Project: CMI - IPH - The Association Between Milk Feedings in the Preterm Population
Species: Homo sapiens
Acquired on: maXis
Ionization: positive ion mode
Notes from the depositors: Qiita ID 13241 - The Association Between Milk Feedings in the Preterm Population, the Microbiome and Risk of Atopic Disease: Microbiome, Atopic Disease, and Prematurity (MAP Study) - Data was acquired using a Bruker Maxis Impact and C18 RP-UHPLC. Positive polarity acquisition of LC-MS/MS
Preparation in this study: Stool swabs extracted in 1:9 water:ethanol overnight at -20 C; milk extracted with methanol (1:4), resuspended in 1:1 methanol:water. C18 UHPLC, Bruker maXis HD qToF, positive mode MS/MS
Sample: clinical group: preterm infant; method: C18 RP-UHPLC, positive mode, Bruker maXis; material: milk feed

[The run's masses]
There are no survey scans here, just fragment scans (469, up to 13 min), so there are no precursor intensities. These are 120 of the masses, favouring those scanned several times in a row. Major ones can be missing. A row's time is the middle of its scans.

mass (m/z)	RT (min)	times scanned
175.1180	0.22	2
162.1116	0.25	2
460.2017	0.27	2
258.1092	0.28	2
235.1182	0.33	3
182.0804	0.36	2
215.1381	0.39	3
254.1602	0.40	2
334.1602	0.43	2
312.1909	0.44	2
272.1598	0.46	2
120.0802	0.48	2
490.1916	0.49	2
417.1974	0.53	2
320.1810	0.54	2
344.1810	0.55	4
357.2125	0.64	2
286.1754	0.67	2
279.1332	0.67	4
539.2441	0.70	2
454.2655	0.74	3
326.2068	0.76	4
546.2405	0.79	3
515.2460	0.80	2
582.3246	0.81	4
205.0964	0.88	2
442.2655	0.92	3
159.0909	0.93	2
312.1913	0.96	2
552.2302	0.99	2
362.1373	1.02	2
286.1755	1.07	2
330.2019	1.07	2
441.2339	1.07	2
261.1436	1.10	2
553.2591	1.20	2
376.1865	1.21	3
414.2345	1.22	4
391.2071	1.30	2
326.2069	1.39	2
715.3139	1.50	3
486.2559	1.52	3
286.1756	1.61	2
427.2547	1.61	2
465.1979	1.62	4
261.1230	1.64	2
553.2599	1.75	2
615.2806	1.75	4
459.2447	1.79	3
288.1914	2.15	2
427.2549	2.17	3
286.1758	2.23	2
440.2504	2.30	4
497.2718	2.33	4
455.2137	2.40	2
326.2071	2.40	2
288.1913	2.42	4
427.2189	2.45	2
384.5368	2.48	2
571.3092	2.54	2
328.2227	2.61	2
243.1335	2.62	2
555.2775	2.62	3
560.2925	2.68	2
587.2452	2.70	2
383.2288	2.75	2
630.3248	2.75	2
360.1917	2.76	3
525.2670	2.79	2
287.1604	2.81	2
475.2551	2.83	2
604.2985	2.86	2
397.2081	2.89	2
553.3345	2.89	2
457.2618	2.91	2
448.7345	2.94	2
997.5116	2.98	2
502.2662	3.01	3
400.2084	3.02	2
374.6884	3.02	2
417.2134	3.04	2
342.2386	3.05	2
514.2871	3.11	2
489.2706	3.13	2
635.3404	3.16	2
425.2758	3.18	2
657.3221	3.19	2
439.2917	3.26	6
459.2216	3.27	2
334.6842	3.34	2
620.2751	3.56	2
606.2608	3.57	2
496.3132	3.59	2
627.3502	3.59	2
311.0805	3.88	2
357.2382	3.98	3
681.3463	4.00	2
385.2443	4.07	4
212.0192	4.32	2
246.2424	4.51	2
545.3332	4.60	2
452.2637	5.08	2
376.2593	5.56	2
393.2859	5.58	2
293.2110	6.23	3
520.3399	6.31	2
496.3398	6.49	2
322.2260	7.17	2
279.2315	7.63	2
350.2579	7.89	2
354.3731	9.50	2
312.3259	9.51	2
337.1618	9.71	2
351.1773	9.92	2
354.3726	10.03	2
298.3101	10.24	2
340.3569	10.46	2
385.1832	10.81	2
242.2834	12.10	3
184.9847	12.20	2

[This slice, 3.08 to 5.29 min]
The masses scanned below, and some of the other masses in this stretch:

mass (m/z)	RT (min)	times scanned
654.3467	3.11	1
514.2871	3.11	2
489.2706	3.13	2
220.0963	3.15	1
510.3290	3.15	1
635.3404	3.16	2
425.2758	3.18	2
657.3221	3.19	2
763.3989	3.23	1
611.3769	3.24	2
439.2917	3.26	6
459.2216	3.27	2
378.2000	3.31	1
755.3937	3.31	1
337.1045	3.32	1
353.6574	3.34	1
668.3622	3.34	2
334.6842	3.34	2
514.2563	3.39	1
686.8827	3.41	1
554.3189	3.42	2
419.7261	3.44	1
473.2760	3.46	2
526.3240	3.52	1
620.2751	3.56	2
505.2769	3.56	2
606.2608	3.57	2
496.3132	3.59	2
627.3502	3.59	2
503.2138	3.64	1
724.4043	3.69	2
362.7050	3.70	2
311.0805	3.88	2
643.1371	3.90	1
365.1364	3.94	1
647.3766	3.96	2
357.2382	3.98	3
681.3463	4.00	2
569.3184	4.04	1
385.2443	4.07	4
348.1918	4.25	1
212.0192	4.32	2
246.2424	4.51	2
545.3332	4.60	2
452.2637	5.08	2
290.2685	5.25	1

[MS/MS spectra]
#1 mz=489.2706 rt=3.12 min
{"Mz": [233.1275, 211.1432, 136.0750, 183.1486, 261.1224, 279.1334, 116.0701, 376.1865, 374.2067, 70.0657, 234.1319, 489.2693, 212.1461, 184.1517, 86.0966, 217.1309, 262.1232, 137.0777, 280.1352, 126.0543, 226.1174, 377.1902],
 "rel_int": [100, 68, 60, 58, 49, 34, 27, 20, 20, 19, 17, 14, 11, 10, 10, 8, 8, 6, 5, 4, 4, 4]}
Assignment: Tentatively CC(C)CC(N)C(=O)N1CCCC1C(=O)NC(Cc1ccc(O)cc1)C(=O)N1CCCC1C(=O)O or a related isomer (C25H36N4O6, [M+H]+). Likely class: Polypeptides.
Peaks: 489.2693 C25H37N4O6+ precursor | 374.2067 C20H28N3O4+ | 279.1334 C14H19N2O4+ | 261.1224 C14H17N2O3+ | 233.1275 C13H17N2O2+ | 211.1432 C11H19N2O2+ | 183.1486 C10H19N2O+ | 136.0750 C8H10NO+ | 126.0543 C6H8NO2+ | 116.0701 C5H10NO2+ | 86.0966 C5H12N+ | 70.0657 C4H8N+
Ranked candidates for C25H36N4O6 [M+H]+: CC(C)CC(N)C(=O)N1CCCC1C(=O)NC(Cc1ccc(O)cc1)C(=O)N1CCCC1C(=O)O, p=0.34 | CCC(C)C(N)C(=O)N1CCCC1C(=O)NC(Cc1ccc(O)cc1)C(=O)N1CCCC1C(=O)O (in silico), p=0.06 | none of these, p=0.60

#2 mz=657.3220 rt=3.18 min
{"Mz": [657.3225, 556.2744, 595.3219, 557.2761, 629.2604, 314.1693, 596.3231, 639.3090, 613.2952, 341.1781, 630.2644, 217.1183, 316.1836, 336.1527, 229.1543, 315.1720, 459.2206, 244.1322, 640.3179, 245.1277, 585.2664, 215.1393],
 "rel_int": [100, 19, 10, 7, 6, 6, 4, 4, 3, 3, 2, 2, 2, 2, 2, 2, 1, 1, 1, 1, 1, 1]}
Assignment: Likely formula C30H46N6O9 ([M+Na]+, ion C30H46N6NaO9+). This ion alone may not settle the call.
Peaks: 657.3225 C30H46N6NaO9+ precursor | 639.3090 C30H44N6NaO8+ loss of H2O | 595.3219 C29H44N6NaO6+ loss of CH2O3 | 244.1322 C15H18NO2+

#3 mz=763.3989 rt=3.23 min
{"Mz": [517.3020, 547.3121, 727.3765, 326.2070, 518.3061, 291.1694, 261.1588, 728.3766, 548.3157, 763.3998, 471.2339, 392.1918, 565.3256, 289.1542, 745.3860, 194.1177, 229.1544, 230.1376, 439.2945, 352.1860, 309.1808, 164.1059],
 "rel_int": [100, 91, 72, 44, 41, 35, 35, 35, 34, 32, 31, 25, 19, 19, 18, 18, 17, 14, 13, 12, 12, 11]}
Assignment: Mass differences fit H2O to 745.3860, 2 H2O to 727.3765, C12H20O10 to 439.2945.

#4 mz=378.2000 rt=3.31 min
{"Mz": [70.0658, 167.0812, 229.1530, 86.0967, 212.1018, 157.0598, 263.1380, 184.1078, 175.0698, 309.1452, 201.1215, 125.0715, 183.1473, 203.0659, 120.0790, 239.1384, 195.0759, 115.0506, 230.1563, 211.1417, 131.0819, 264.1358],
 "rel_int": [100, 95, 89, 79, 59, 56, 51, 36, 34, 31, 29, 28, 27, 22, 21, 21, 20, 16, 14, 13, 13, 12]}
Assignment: Likely magnesium adduct ion: MgC18H30N2O5+.

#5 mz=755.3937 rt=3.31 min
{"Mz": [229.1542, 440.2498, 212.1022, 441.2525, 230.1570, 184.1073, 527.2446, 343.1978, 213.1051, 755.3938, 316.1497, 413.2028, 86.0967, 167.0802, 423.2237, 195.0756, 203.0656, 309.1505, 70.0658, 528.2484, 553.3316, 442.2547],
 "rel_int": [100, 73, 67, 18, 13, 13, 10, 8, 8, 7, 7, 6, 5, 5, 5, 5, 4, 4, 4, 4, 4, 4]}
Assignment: Likely formula C33H54N8O12 ([M+H]+, ion C33H55N8O12+).
Peaks: 755.3938 C33H55N8O12+ precursor | 229.1542 C11H21N2O3+ | 212.1022 C9H14N3O3+ | 195.0756 C9H11N2O3+ | 184.1073 C8H14N3O2+ | 167.0802 C8H11N2O2+ | 86.0967 C5H12N+

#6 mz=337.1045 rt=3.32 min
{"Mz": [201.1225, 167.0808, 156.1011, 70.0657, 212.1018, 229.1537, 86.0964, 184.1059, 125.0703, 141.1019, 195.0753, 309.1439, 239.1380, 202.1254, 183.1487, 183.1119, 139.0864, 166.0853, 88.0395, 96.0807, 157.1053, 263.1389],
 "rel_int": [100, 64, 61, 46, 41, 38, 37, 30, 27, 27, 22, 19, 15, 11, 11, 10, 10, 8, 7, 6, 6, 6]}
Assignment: Low-mass fragments fit 96.0807 C6H10N+, 88.0395 C3H6NO2+, 86.0964 C5H12N+, 70.0657 C4H8N+. Commonly read as 86.0964 (leucine or isoleucine immonium), 70.0657 (proline immonium), though other structures fit.

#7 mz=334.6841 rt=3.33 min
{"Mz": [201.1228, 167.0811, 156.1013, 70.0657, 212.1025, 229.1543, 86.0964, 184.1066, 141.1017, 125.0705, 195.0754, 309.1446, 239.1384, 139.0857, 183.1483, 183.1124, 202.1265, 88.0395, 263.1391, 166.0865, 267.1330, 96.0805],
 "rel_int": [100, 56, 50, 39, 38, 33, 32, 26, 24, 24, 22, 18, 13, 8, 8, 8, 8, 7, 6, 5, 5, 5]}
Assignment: Low-mass fragments fit 96.0805 C6H10N+, 88.0395 C3H6NO2+, 86.0964 C5H12N+, 70.0657 C4H8N+. Commonly read as 86.0964 (leucine or isoleucine immonium), 70.0657 (proline immonium), though other structures fit.

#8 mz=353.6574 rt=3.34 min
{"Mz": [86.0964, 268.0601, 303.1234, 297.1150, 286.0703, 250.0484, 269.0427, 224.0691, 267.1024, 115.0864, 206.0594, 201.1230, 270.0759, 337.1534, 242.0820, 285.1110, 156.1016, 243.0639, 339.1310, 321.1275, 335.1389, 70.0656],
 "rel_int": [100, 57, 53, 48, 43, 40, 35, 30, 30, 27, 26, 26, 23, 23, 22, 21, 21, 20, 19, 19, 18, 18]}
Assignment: Low-mass fragments fit 115.0864 C5H11N2O+, 86.0964 C5H12N+, 70.0656 C4H8N+. Commonly read as 86.0964 (leucine or isoleucine immonium), 70.0656 (proline immonium), though other structures fit.

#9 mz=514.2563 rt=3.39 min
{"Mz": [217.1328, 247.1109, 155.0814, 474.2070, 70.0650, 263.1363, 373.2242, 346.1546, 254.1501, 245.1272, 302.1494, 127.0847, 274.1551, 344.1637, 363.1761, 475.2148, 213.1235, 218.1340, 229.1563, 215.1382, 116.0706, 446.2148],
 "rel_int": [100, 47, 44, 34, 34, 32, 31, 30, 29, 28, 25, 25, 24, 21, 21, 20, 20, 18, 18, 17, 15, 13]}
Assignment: Low-mass fragments fit 116.0706 C5H10NO2+, 70.0650 C4H8N+. Commonly read as 70.0650 (proline immonium), though other structures fit.

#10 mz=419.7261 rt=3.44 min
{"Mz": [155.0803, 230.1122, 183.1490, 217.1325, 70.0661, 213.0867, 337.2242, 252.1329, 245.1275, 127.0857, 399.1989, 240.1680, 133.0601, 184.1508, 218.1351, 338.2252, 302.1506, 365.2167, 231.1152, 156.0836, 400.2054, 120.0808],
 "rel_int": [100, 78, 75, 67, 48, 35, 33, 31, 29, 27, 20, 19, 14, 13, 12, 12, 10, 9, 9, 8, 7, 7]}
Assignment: Low-mass fragments fit 120.0808 C8H10N+, 70.0661 C4H8N+. Commonly read as 70.0661 (proline immonium), though other structures fit.

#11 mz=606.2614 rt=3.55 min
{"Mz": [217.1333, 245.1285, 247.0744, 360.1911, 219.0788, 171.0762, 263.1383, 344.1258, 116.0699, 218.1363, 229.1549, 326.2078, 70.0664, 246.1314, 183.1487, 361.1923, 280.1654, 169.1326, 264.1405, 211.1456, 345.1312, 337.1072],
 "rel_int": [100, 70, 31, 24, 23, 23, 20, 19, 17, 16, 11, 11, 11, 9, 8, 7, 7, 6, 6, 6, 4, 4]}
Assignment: Likely formula C28H39N5O8S ([M+H]+, ion C28H40N5O8S+).
Peaks: 344.1258 C14H22N3O5S+ | 280.1654 C14H22N3O3+ | 263.1383 C14H19N2O3+ | 245.1285 C14H17N2O2+ | 229.1549 C11H21N2O3+ | 217.1333 C13H17N2O+ | 183.1487 C10H19N2O+ | 171.0762 C7H11N2O3+ | 169.1326 C9H17N2O+ | 116.0699 C5H10NO2+
Ranked candidates for C28H39N5O8S [M+H]+: CSCCC(NC(=O)C(N)CC(=O)O)C(=O)N1CCCC1C(=O)NC(Cc1ccccc1)C(=O)N1CCCC1C(=O)O (in silico), p=0.19 | CSCCC(N)C(=O)NC(CC(=O)O)C(=O)N1CCCC1C(=O)NC(Cc1ccccc1)C(=O)N1CCCC1C(=O)O (in silico), p=0.03 | none of these, p=0.78

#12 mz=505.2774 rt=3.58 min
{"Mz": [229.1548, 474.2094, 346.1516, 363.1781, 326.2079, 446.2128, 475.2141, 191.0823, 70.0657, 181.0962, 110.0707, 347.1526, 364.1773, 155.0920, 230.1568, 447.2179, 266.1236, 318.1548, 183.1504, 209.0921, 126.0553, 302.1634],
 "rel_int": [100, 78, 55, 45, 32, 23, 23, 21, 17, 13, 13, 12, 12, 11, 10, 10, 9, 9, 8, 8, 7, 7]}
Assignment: Low-mass fragments fit 126.0553 C6H8NO2+, 70.0657 C4H8N+. Commonly read as 70.0657 (proline immonium), though other structures fit.

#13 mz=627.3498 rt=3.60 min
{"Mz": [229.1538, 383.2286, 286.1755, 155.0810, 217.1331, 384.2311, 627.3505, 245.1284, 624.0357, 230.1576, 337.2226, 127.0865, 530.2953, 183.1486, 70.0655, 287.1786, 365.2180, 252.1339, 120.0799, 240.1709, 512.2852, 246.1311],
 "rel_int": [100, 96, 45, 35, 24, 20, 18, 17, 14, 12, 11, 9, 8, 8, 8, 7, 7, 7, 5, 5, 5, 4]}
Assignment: [M+H]+ of C32H46N6O7; probably Isoleucine, L-prolyl-phenylalanyl-prolylglycyl-prolyl-, CCC(C)C(NC(=O)C1CCCN1C(=O)CNC(=O)C1CCCN1C(=O)C(Cc1ccccc1)NC(=O)C1CCCN1)C(=O)O or a near isomer.
Peaks: 627.3505 C32H47N6O7+ precursor | 530.2953 C27H40N5O6+ loss of C5H7NO | 512.2852 C27H38N5O5+ | 365.2180 C18H29N4O4+ | 286.1755 C13H24N3O4+ | 252.1339 C12H18N3O3+ | 245.1284 C14H17N2O2+ | 240.1709 C12H22N3O2+ | 229.1538 C11H21N2O3+ | 217.1331 C13H17N2O+ | 183.1486 C10H19N2O+ | 155.0810 C7H11N2O2+ | 127.0865 C6H11N2O+ | 120.0799 C8H10N+ | 70.0655 C4H8N+

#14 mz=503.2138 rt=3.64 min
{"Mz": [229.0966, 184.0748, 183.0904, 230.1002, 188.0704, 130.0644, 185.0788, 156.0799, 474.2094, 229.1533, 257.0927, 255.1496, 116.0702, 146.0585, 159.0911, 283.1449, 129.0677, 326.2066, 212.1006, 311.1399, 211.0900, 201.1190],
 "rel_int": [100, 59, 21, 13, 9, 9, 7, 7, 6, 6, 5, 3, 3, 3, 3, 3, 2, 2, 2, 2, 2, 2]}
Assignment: Low-mass fragments fit 156.0799 C11H10N+, 130.0644 C9H8N+.

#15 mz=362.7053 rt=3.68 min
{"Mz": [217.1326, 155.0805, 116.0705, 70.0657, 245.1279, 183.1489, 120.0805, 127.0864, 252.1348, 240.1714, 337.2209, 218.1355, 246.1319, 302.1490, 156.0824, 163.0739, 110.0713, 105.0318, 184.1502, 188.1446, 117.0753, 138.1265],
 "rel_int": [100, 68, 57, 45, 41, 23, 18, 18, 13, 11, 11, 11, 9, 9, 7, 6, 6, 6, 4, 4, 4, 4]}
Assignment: Low-mass fragments fit 120.0805 C8H10N+, 116.0705 C5H10NO2+, 70.0657 C4H8N+. Commonly read as 120.0805 (phenylalanine immonium), 70.0657 (proline immonium), though other structures fit.

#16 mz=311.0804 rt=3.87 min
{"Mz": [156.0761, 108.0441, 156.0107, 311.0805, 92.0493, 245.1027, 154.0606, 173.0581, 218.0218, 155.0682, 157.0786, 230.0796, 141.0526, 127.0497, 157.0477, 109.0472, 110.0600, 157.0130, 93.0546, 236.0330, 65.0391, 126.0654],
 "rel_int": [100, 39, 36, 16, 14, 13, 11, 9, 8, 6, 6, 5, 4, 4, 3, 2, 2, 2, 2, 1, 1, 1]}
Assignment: [M+H]+ of C12H14N4O4S, probably Sulfadimethoxine, COc1cc(NS(=O)(=O)c2ccc(N)cc2)nc(OC)n1.
Peaks: 311.0805 C12H15N4O4S+ precursor | 245.1027 C12H13N4O2+ loss of H2O2S | 218.0218 C6H8N3O4S+ (piece *S(=O)(=O)Nc1cc(OC)nc(OC)n1) | 156.0761 C6H10N3O2+ (piece *Nc1cc(OC)nc(OC)n1) | 156.0107 C6H6NO2S+ (piece *S(=O)(=O)c1ccc(N)cc1) | 154.0606 C6H8N3O2+ (piece *Nc1cc(OC)nc(OC)n1) | 127.0497 C5H7N2O2+ | 108.0441 C6H6NO+ | 92.0493 C6H6N+ (piece *c1ccc(N)cc1)
Ranked candidates for C12H14N4O4S [M+H]+: Sulfadimethoxine, COc1cc(NS(=O)(=O)c2ccc(N)cc2)nc(OC)n1, p=0.79 | sulphamoprine, COc1cc(OC)nc(NS(=O)(=O)c2ccc(N)cc2)n1, p=0.09 | Sulfadoxine, COc1ncnc(NS(=O)(=O)c2ccc(N)cc2)c1OC, p=0.05 | none of these, p=0.07

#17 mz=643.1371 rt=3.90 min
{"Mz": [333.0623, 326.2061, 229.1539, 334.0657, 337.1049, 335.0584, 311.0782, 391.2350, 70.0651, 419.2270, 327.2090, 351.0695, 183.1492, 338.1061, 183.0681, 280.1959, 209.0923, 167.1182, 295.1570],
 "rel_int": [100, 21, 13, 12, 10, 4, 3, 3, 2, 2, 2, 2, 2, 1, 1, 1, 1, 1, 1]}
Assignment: Appears at about the same time as scan 16, and together they fit one molecule, C12H14N4O4S, as [M+H]+ there and [2M+Na]+ here. That would make the ion C24H28N8NaO8S2+.

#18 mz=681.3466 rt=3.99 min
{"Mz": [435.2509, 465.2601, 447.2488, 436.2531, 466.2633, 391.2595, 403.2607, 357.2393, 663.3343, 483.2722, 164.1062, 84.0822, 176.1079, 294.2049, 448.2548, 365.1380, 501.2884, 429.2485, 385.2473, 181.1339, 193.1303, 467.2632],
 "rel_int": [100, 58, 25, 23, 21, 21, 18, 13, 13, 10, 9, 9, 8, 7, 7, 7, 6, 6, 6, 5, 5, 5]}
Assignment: Mass differences fit H2O to 663.3343, C12H20O10 to 357.2393.

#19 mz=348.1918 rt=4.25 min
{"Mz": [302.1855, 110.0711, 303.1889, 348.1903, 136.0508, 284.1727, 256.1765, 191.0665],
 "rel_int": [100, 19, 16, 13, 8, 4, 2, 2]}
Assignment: Ion formula probably C18H26N3O4+.
Peaks: 348.1903 C18H26N3O4+ precursor | 302.1855 C17H24N3O2+ loss of CH2O2 | 136.0508 C6H6N3O+ | 110.0711 C5H8N3+

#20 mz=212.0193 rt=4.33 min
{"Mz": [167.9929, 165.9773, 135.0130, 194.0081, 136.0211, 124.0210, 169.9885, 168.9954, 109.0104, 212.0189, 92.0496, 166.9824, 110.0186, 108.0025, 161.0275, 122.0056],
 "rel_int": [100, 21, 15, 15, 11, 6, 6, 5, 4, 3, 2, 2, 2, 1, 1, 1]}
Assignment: Tentatively 2-(1,3-benzothiazol-2-ylsulfanyl)ethanol, OCCSc1nc2ccccc2s1 or a related isomer (C9H9NOS2, [M+H]+).
Peaks: 212.0189 C9H10NOS2+ precursor | 194.0081 C9H8NS2+ loss of H2O | 167.9929 C7H6NS2+ loss of C2H4O | 165.9773 C7H4NS2+ loss of C2H6O | 136.0211 C7H6NS+ loss of C2H4OS | 135.0130 C7H5NS+• | 124.0210 C6H6NS+ loss of C3H4OS | 109.0104 C6H5S+
Ranked candidates for C9H9NOS2 [M+H]+: 2-(1,3-benzothiazol-2-ylsulfanyl)ethanol, OCCSc1nc2ccccc2s1, p=0.42 | 1-(1,3-benzothiazol-2-ylsulfanyl)ethanol, CC(O)Sc1nc2ccccc2s1, p=0.03 | 2-(2,1-benzothiazol-3-ylsulfanyl)ethanol, OCCSc1snc2ccccc12, p=0.03 | none of these, p=0.52

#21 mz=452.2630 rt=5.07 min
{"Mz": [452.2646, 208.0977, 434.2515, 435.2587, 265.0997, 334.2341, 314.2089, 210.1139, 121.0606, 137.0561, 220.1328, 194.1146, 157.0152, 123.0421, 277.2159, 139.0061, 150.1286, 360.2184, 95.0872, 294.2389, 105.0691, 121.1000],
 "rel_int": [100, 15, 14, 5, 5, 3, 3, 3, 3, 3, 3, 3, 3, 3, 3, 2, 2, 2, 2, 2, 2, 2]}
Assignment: Ion formula probably C24H38NO7+.
Peaks: 452.2646 C24H38NO7+ precursor | 435.2587 C24H37NO6+• | 434.2515 C24H36NO6+ loss of H2O | 360.2184 C21H30NO4+ loss of C3H8O3 | 314.2089 C20H28NO2+ | 277.2159 C18H29O2+ | 220.1328 C13H18NO2+ | 121.1000 C9H13+ | 105.0691 C8H9+

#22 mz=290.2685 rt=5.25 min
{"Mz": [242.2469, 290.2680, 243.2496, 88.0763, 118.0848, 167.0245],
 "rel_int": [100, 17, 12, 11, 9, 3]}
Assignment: Likely formula C16H35NO3 ([M+H]+, ion C16H36NO3+).
Peaks: 290.2680 C16H36NO3+ precursor | 242.2469 C15H32NO+ loss of CH4O2 | 118.0848 C5H12NO2+ | 88.0763 C4H10NO+
Ranked candidates for C16H35NO3 [M+H]+: N,N-bis(2-hydroxyethyl)dodecan-1-amine oxide, CCCCCCCCCCCC[N+]([O-])(CCO)CCO, p=0.46 | none of these, p=0.54

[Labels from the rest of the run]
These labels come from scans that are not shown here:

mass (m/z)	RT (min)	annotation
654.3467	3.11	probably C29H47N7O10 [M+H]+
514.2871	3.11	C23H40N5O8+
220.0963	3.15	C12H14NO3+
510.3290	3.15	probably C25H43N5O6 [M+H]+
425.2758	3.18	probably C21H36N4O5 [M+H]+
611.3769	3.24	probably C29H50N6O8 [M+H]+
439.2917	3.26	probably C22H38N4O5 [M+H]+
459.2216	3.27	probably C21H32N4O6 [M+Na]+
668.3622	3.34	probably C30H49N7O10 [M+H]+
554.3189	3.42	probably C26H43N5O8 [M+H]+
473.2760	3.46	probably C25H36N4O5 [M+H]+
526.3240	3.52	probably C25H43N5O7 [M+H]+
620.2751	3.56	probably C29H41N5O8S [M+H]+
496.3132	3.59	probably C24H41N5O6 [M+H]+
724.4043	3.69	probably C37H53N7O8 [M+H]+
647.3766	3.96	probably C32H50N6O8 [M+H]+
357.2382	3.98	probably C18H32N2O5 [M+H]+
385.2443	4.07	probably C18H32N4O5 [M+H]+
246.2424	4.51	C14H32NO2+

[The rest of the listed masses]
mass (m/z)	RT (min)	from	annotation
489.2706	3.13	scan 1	tentatively CC(C)CC(N)C(=O)N1CCCC1C(=O)NC(Cc1ccc(O)cc1)C(=O)N1CCCC1C(=O)O or an isomer, C25H36N4O6 [M+H]+
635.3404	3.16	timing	probably [M+H]+ of the molecule that gives 657.3221 (C30H46N6O9)
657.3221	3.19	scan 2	probably C30H46N6O9 [M+Na]+
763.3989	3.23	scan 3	unknown
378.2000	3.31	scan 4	probably a magnesium adduct ion
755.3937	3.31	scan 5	probably C33H54N8O12 [M+H]+
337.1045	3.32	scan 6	unknown
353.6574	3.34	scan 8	unknown
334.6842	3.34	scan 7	unknown
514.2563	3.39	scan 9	unknown
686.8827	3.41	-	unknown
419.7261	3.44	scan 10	unknown
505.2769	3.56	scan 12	unknown
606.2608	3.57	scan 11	probably C28H39N5O8S [M+H]+
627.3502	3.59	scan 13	likely Isoleucine, L-prolyl-phenylalanyl-prolylglycyl-prolyl- or an isomer, C32H46N6O7 [M+H]+
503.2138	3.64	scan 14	unknown
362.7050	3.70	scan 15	unknown
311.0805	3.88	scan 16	likely Sulfadimethoxine, C12H14N4O4S [M+H]+, often an added standard
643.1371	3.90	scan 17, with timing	probably [2M+Na]+ of the molecule that gives 311.0805 (likely Sulfadimethoxine), often an added standard
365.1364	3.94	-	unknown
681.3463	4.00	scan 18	unknown
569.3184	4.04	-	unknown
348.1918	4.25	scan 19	tentatively C18H26N3O4+
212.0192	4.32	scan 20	tentatively 2-(1,3-benzothiazol-2-ylsulfanyl)ethanol or an isomer, C9H9NOS2 [M+H]+, usually a lab contaminant
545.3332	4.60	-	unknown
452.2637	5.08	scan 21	tentatively C24H38NO7+
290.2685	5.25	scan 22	probably C16H35NO3 [M+H]+

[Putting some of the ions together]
- At 3.19 min, 2 masses probably come from one molecule, C30H46N6O9: 657.3221 [M+Na]+ and 635.3404 [M+H]+.
- At 3.88 min, 2 masses probably come from one molecule, likely Sulfadimethoxine (C12H14N4O4S), often an added standard: 311.0805 [M+H]+ and 643.1371 [2M+Na]+.